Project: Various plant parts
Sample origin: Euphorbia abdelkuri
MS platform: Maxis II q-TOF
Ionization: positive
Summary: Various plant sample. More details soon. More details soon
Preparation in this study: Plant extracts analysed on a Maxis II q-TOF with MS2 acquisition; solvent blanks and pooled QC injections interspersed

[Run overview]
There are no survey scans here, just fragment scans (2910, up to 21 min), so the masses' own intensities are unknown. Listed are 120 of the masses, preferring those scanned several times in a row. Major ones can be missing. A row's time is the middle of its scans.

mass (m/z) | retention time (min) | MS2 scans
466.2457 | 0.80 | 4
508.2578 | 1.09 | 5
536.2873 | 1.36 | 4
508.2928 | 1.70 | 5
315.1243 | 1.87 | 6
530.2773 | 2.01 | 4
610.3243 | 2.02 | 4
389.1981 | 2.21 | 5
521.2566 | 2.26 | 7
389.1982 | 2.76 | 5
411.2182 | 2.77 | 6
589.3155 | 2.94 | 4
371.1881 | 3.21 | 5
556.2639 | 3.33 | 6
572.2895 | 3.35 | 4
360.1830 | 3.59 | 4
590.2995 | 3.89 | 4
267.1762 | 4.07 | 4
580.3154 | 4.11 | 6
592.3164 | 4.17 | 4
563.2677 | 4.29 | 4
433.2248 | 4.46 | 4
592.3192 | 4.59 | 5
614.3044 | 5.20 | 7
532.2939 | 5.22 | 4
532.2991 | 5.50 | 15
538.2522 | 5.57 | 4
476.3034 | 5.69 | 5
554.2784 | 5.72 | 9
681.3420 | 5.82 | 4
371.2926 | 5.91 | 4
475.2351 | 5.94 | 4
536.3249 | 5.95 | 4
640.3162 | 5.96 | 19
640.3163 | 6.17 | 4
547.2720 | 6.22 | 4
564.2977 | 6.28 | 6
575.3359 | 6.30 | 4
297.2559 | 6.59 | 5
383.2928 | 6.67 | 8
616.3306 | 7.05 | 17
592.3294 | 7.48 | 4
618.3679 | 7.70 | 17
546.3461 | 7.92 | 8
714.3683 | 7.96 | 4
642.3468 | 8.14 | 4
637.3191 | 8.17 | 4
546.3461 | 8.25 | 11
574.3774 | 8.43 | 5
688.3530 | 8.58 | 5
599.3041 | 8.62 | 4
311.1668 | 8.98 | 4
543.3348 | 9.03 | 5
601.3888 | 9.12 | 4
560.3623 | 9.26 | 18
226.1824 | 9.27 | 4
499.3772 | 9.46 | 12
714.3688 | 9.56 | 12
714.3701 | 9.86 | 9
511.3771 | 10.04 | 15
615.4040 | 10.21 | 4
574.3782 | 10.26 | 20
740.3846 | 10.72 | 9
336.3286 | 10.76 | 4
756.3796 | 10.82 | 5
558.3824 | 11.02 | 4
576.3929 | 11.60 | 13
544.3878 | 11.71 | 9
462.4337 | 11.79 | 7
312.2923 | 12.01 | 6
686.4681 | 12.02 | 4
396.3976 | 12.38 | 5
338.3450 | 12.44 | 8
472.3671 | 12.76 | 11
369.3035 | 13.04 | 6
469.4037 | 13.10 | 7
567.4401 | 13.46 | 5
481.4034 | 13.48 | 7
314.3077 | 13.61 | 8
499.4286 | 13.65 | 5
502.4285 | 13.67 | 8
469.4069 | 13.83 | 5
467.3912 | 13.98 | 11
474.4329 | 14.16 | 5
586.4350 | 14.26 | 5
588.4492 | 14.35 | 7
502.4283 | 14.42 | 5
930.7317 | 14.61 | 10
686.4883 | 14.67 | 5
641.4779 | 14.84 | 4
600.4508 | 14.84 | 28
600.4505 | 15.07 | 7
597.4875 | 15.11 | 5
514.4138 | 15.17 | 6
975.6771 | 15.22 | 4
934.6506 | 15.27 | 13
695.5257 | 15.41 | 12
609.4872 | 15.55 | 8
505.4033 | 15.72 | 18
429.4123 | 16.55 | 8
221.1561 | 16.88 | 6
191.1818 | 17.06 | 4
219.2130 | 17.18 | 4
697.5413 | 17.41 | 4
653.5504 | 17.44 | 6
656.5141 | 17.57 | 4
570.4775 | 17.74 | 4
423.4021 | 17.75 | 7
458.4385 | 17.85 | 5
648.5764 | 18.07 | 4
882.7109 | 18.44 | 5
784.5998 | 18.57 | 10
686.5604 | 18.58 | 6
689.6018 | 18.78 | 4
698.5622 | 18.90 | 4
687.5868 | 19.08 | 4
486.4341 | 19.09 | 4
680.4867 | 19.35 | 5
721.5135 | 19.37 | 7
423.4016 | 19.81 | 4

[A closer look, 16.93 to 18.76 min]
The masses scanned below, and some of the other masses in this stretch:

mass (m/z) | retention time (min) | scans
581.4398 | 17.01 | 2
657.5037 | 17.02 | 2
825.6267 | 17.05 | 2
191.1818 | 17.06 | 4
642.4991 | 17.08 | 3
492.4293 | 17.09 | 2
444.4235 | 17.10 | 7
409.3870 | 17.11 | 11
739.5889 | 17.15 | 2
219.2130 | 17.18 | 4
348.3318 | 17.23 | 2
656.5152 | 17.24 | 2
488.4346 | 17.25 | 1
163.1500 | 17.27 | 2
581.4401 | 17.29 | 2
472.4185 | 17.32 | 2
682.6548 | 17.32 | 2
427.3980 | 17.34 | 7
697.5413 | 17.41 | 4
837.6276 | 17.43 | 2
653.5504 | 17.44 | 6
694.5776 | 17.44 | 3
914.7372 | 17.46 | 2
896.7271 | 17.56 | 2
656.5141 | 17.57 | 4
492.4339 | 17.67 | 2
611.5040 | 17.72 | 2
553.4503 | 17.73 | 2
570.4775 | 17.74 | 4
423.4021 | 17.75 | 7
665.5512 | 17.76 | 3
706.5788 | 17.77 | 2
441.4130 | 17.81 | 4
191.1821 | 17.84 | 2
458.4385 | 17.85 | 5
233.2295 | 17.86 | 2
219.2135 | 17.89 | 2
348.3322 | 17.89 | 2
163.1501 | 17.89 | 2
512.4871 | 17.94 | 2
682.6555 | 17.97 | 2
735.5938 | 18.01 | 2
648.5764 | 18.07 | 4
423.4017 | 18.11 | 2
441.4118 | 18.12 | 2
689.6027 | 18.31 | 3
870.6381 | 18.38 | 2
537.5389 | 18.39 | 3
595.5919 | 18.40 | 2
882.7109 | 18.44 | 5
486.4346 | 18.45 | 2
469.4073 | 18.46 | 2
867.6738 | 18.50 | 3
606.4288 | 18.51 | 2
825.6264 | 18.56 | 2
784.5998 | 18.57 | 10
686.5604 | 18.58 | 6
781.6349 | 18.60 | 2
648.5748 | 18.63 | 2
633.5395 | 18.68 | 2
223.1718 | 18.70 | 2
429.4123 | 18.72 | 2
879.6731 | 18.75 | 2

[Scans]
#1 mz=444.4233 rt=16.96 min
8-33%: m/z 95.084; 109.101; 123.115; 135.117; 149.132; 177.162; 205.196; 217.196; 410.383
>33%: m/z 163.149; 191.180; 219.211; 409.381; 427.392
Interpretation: C30H54NO+; most likely C30H50O as [M+NH4]+. No structure assigned. This scan alone may not settle the call.
Peaks:
427.392 = C30H51O+ (NH3 lost)
409.381 = C30H49+ (H2O + NH3 lost)
219.211 = C16H27+
217.196 = C16H25+
205.196 = C15H25+
191.180 = C14H23+
177.162 = C13H21+
163.149 = C12H19+
149.132 = C11H17+
135.117 = C10H15+
123.115 = C9H15+
109.101 = C8H13+
95.084 = C7H11+

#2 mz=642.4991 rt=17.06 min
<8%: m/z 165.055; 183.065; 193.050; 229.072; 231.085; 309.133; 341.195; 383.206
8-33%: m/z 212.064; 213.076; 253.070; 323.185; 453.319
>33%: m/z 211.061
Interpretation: Best ion formula, uncertain: C36H68NO8+. This scan alone may not settle the call.
Peaks:
453.319 = C26H45O6+ (C10H23NO2 lost)
341.195 = C18H29O6+
323.185 = C18H27O5+
309.133 = C16H21O6+
253.070 = C12H13O6+
229.072 = C10H13O6+
213.076 = C10H13O5+
211.061 = C10H11O5+
193.050 = C10H9O4+

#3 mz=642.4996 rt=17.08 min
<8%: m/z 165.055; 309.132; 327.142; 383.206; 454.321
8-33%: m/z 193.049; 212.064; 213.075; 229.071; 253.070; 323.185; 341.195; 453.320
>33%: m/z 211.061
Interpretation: Best ion formula, uncertain: C36H68NO8+. This scan alone may not settle the call.
Peaks:
453.320 = C26H45O6+ (C10H23NO2 lost)
341.195 = C18H29O6+
323.185 = C18H27O5+
309.132 = C16H21O6+
253.070 = C12H13O6+
229.071 = C10H13O6+
213.075 = C10H13O5+
211.061 = C10H11O5+
193.049 = C10H9O4+
165.055 = C9H9O3+

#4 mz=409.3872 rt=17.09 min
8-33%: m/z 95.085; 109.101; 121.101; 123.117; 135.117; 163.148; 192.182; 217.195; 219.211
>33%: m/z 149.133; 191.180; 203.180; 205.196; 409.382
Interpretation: Composition C30H49+; not identified further. This scan alone may not settle the call.
Peaks:
409.382 = C30H49+ precursor
219.211 = C16H27+ (C14H22 lost)
217.195 = C16H25+ (C14H24 lost)
205.196 = C15H25+
203.180 = C15H23+
191.180 = C14H23+
163.148 = C12H19+
149.133 = C11H17+
135.117 = C10H15+
123.117 = C9H15+
121.101 = C9H13+
109.101 = C8H13+
95.085 = C7H11+

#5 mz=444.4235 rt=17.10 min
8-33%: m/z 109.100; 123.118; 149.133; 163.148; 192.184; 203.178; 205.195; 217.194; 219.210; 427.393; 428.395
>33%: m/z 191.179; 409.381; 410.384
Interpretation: C30H54NO+; most likely C30H50O as [M+NH4]+. No structure assigned. This scan alone may not settle the call.
Peaks:
427.393 = C30H51O+ (NH3 lost)
409.381 = C30H49+ (H2O + NH3 lost)
219.210 = C16H27+
217.194 = C16H25+
205.195 = C15H25+
203.178 = C15H23+
191.179 = C14H23+
163.148 = C12H19+
149.133 = C11H17+
123.118 = C9H15+
109.100 = C8H13+

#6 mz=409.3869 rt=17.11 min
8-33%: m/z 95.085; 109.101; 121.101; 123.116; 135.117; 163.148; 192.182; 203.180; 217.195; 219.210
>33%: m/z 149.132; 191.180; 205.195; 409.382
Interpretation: Composition C30H49+; not identified further. This scan alone may not settle the call.
Peaks:
409.382 = C30H49+ precursor
219.210 = C16H27+ (C14H22 lost)
217.195 = C16H25+ (C14H24 lost)
205.195 = C15H25+
203.180 = C15H23+
191.180 = C14H23+
163.148 = C12H19+
149.132 = C11H17+
135.117 = C10H15+
123.116 = C9H15+
121.101 = C9H13+
109.101 = C8H13+
95.085 = C7H11+

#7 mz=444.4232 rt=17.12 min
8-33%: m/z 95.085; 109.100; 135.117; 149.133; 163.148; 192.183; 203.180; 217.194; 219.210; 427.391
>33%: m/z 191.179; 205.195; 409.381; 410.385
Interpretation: C30H54NO+; most likely C30H50O as [M+NH4]+. No structure assigned. This scan alone may not settle the call.
Peaks:
427.391 = C30H51O+ (NH3 lost)
409.381 = C30H49+ (H2O + NH3 lost)
219.210 = C16H27+
217.194 = C16H25+
205.195 = C15H25+
203.180 = C15H23+
191.179 = C14H23+
163.148 = C12H19+
149.133 = C11H17+
135.117 = C10H15+
109.100 = C8H13+
95.085 = C7H11+

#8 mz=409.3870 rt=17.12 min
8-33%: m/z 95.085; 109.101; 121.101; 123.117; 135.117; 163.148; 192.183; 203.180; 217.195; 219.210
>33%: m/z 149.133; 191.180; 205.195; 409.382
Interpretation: Composition C30H49+; not identified further. This scan alone may not settle the call.
Peaks:
409.382 = C30H49+ precursor
219.210 = C16H27+ (C14H22 lost)
217.195 = C16H25+ (C14H24 lost)
205.195 = C15H25+
203.180 = C15H23+
191.180 = C14H23+
163.148 = C12H19+
149.133 = C11H17+
135.117 = C10H15+
123.117 = C9H15+
121.101 = C9H13+
109.101 = C8H13+
95.085 = C7H11+

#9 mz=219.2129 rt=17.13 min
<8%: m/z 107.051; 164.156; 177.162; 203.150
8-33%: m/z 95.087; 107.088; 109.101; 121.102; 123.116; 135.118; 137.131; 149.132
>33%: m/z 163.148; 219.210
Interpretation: Composition C16H27+; not identified further. This scan alone may not settle the call.
Peaks:
219.210 = C16H27+ precursor
177.162 = C13H21+ (C3H6 lost)
163.148 = C12H19+ (C4H8 lost)
149.132 = C11H17+ (C5H10 lost)
137.131 = C10H17+ (C6H10 lost)
135.118 = C10H15+ (C6H12 lost)
123.116 = C9H15+ (C7H12 lost)
121.102 = C9H13+ (C7H14 lost)
109.101 = C8H13+ (C8H14 lost)
95.087 = C7H11+ (C9H16 lost)

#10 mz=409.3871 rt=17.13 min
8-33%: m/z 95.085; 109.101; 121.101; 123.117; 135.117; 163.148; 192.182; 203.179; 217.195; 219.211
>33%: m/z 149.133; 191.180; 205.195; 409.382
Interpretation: Composition C30H49+; not identified further. This scan alone may not settle the call.
Peaks:
409.382 = C30H49+ precursor
219.211 = C16H27+ (C14H22 lost)
217.195 = C16H25+ (C14H24 lost)
205.195 = C15H25+
203.179 = C15H23+
191.180 = C14H23+
163.148 = C12H19+
149.133 = C11H17+
135.117 = C10H15+
123.117 = C9H15+
121.101 = C9H13+
109.101 = C8H13+
95.085 = C7H11+

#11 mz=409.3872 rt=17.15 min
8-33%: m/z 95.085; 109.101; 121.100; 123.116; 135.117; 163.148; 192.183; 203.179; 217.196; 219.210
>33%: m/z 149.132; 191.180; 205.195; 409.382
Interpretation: Best ion formula, uncertain: C30H49+. This scan alone may not settle the call.
Peaks:
409.382 = C30H49+ precursor
219.210 = C16H27+ (C14H22 lost)
217.196 = C16H25+ (C14H24 lost)
205.195 = C15H25+
203.179 = C15H23+
191.180 = C14H23+
163.148 = C12H19+
149.132 = C11H17+
135.117 = C10H15+
123.116 = C9H15+
121.100 = C9H13+
109.101 = C8H13+
95.085 = C7H11+

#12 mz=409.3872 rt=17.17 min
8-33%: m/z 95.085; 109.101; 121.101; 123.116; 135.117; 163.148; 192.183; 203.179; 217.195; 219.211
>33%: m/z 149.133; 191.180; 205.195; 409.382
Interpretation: Best ion formula, uncertain: C30H49+. This scan alone may not settle the call.
Peaks:
409.382 = C30H49+ precursor
219.211 = C16H27+ (C14H22 lost)
217.195 = C16H25+ (C14H24 lost)
205.195 = C15H25+
203.179 = C15H23+
191.180 = C14H23+
163.148 = C12H19+
149.133 = C11H17+
135.117 = C10H15+
123.116 = C9H15+
121.101 = C9H13+
109.101 = C8H13+
95.085 = C7H11+

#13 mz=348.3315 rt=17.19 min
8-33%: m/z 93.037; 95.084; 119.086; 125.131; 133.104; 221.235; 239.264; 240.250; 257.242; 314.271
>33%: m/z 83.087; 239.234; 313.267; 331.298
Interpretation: Low-mass fragments fit 125.131 C9H17+, 83.087 C6H11+.

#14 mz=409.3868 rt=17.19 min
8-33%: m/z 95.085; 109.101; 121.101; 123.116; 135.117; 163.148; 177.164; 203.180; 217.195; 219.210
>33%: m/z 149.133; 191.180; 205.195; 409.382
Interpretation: Best ion formula, uncertain: C30H49+. This scan alone may not settle the call.
Peaks:
409.382 = C30H49+ precursor
219.210 = C16H27+ (C14H22 lost)
217.195 = C16H25+ (C14H24 lost)
205.195 = C15H25+
203.180 = C15H23+
191.180 = C14H23+
177.164 = C13H21+
163.148 = C12H19+
149.133 = C11H17+
135.117 = C10H15+
123.116 = C9H15+
121.101 = C9H13+
109.101 = C8H13+
95.085 = C7H11+

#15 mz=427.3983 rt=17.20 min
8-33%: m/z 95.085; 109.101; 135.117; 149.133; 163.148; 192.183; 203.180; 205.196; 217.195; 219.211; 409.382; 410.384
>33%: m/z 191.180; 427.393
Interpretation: Low-mass fragments fit 163.148 C12H19+, 149.133 C11H17+. Candidate ion formulas, none certain: C30H51O+ 0.32.

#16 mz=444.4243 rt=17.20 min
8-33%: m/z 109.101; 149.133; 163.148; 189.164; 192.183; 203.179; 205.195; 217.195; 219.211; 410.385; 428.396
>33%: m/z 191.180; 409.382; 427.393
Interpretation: C30H54NO+; most likely C30H50O as [M+NH4]+. No structure assigned. This scan alone may not settle the call.
Peaks:
427.393 = C30H51O+ (NH3 lost)
409.382 = C30H49+ (H2O + NH3 lost)
219.211 = C16H27+
217.195 = C16H25+
205.195 = C15H25+
203.179 = C15H23+
191.180 = C14H23+
189.164 = C14H21+
163.148 = C12H19+
149.133 = C11H17+
109.101 = C8H13+

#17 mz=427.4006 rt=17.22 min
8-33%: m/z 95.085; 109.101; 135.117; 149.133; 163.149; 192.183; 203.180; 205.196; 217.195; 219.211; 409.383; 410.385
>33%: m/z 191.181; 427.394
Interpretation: Low-mass fragments fit 163.149 C12H19+, 149.133 C11H17+, 135.117 C10H15+.

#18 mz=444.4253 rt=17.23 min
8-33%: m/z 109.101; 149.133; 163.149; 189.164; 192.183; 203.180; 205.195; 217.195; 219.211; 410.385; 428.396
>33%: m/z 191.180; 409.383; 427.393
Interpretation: Best ion formula, uncertain: C30H54NO+. This scan alone may not settle the call.
Peaks:
427.393 = C30H51O+ (NH3 lost)
409.383 = C30H49+ (H2O + NH3 lost)
219.211 = C16H27+
217.195 = C16H25+
205.195 = C15H25+
203.180 = C15H23+
191.180 = C14H23+
189.164 = C14H21+
163.149 = C12H19+
149.133 = C11H17+
109.101 = C8H13+

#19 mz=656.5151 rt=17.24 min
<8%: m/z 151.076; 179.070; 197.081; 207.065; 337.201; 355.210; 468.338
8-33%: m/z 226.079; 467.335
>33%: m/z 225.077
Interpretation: C37H70NO8+; most likely C37H66O8 as [M+NH4]+. No structure assigned. This scan alone may not settle the call.
Peaks:
467.335 = C27H47O6+ (C10H23NO2 lost)
355.210 = C19H31O6+
337.201 = C19H29O5+
225.077 = C11H13O5+
197.081 = C10H13O4+
179.070 = C10H11O3+

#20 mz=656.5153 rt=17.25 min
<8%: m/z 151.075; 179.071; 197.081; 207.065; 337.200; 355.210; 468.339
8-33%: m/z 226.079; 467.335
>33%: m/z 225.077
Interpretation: C37H70NO8+; most likely C37H66O8 as [M+NH4]+. No structure assigned. This scan alone may not settle the call.
Peaks:
467.335 = C27H47O6+ (C10H23NO2 lost)
355.210 = C19H31O6+
337.200 = C19H29O5+
225.077 = C11H13O5+
197.081 = C10H13O4+
179.071 = C10H11O3+

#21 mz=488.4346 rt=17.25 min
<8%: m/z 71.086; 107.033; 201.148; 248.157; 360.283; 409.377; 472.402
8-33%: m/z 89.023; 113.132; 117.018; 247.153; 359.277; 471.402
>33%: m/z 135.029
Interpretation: Low-mass fragments fit 113.132 C8H17+, 89.023 C3H5O3+.

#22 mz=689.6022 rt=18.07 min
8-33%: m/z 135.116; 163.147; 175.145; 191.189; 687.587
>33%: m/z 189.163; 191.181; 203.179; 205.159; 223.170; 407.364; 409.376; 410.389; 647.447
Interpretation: No annotation.

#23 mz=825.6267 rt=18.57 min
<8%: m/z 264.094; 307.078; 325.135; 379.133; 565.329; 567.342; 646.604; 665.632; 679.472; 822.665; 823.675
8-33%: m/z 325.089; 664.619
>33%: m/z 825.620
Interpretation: Not annotated.

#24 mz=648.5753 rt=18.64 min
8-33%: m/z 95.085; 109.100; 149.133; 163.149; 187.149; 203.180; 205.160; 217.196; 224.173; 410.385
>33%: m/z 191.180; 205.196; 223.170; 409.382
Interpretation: Best ion formula, uncertain: C44H74NO2+.
Peaks:
409.382 = C30H49+
223.170 = C14H23O2+
217.196 = C16H25+
205.196 = C15H25+
205.160 = C14H21O+
203.180 = C15H23+
191.180 = C14H23+
187.149 = C14H19+
163.149 = C12H19+
149.133 = C11H17+
109.100 = C8H13+
95.085 = C7H11+

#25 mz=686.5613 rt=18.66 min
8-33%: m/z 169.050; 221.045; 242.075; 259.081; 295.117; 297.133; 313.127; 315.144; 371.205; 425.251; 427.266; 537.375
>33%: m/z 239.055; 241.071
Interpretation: Best ion formula, uncertain: C39H76NO8+.
Peaks:
371.205 = C19H31O7+
315.144 = C15H23O7+
313.127 = C15H21O7+
297.133 = C15H21O6+
295.117 = C15H19O6+
259.081 = C11H15O7+
241.071 = C11H13O6+
239.055 = C11H11O6+
221.045 = C11H9O5+
169.050 = C8H9O4+

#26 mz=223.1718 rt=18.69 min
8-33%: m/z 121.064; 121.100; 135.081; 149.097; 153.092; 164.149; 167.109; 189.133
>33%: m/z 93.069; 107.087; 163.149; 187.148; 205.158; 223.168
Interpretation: C14H23O2+; most likely C14H22O2 as [M+H]+. No structure assigned.
Peaks:
223.168 = C14H23O2+ precursor
205.158 = C14H21O+ (H2O lost)
187.148 = C14H19+ (2 H2O lost)
163.149 = C12H19+ (C2H4O2 lost)
153.092 = C9H13O2+ (C5H10 lost)
149.097 = C10H13O+ (C4H10O lost)
135.081 = C9H11O+ (C5H12O lost)
121.100 = C9H13+ (C5H10O2 lost)
121.064 = C8H9O+ (C6H14O lost)
107.087 = C8H11+ (C6H12O2 lost)
93.069 = C7H9+ (C7H14O2 lost)

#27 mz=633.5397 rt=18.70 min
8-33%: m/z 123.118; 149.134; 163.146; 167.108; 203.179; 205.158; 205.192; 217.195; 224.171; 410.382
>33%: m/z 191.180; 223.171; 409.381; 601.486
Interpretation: Low-mass fragments fit 149.134 C11H17+, 123.118 C9H15+.

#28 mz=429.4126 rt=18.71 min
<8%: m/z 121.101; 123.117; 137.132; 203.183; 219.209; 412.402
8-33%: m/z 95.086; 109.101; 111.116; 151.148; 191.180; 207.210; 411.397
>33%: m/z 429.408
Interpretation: C30H53O+; most likely C30H52O as [M+H]+. No structure assigned.
Peaks:
429.408 = C30H53O+ precursor
411.397 = C30H51+ (H2O lost)
219.209 = C16H27+
207.210 = C15H27+
191.180 = C14H23+
151.148 = C11H19+
137.132 = C10H17+
123.117 = C9H15+
121.101 = C9H13+
111.116 = C8H15+
109.101 = C8H13+
95.086 = C7H11+

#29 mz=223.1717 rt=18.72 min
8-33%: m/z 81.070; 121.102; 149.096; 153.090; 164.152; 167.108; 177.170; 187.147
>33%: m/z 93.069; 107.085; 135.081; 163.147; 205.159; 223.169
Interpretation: C14H23O2+; most likely C14H22O2 as [M+H]+. No structure assigned.
Peaks:
223.169 = C14H23O2+ precursor
205.159 = C14H21O+ (H2O lost)
187.147 = C14H19+ (2 H2O lost)
167.108 = C10H15O2+ (C4H8 lost)
163.147 = C12H19+ (C2H4O2 lost)
153.090 = C9H13O2+ (C5H10 lost)
149.096 = C10H13O+ (C4H10O lost)
135.081 = C9H11O+ (C5H12O lost)
121.102 = C9H13+ (C5H10O2 lost)
107.085 = C8H11+ (C6H12O2 lost)
93.069 = C7H9+ (C7H14O2 lost)
81.070 = C6H9+ (C8H14O2 lost)

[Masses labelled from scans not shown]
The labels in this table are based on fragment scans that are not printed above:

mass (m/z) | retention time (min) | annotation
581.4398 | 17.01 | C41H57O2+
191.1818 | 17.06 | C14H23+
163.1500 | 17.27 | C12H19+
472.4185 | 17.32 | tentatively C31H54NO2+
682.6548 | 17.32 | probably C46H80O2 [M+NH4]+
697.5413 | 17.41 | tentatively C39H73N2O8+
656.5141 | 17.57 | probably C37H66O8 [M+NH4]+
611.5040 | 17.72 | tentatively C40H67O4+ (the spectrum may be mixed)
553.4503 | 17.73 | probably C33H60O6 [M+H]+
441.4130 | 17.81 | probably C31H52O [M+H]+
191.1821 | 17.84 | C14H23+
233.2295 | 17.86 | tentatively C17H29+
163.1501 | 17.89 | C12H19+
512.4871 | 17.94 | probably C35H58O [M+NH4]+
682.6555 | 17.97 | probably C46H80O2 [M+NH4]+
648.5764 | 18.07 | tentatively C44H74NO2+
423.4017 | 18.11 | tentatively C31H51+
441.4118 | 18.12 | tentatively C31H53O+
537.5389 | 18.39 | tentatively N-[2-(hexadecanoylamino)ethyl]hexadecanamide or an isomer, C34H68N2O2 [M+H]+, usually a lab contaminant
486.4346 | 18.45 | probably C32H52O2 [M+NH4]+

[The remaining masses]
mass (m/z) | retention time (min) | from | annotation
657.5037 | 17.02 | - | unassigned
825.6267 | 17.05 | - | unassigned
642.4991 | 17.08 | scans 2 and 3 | tentatively C36H68NO8+
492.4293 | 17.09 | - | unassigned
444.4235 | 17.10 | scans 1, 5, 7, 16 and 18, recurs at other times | probably C30H50O [M+NH4]+ (perhaps background, or a peak's tail)
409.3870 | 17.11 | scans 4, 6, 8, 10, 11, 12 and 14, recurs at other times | probably C30H49+ (perhaps background, or a peak's tail)
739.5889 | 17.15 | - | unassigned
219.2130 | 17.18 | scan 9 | probably C16H27+
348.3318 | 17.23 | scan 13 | unassigned
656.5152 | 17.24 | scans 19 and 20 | probably C37H66O8 [M+NH4]+
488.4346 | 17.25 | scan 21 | unassigned
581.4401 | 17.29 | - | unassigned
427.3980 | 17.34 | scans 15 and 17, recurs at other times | unassigned (perhaps background, or a peak's tail)
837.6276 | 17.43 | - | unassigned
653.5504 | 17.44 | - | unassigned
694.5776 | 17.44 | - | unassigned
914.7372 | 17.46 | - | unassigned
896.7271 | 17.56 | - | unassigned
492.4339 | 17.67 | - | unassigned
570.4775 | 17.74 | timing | probably [M+NH4]+ of the molecule that gives 553.4503 (C33H60O6)
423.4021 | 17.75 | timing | probably [M+H-H2O]+ of the molecule that gives 441.4130 (C31H52O)
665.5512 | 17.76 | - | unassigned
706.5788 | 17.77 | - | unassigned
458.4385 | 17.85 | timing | probably [M+NH4]+ of the molecule that gives 441.4130 (C31H52O)
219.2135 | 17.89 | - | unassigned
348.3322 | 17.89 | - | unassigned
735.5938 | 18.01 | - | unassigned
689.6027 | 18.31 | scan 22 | unassigned
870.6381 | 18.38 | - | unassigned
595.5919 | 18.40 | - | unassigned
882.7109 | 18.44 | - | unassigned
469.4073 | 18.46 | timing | probably [M+H]+ of the molecule that gives 486.4346 (C32H52O2)
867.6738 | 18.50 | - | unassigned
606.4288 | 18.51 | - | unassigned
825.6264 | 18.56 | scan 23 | unassigned
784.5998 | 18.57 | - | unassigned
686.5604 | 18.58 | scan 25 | tentatively C39H76NO8+
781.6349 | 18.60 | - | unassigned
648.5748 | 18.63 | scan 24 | tentatively C44H74NO2+
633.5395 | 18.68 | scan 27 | unassigned
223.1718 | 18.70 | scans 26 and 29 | probably C14H22O2 [M+H]+
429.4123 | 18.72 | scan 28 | probably C30H52O [M+H]+
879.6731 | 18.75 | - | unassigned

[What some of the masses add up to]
- At 17.73 min, 2 masses probably come from one molecule, C33H60O6: 553.4503 [M+H]+ and 570.4775 [M+NH4]+.
- At 17.81 min, 3 masses probably come from one molecule, C31H52O: 441.4130 [M+H]+, 458.4385 [M+NH4]+ and 423.4021 [M+H-H2O]+.
- At 18.45 min, 2 masses probably come from one molecule, C32H52O2: 486.4346 [M+NH4]+ and 469.4073 [M+H]+.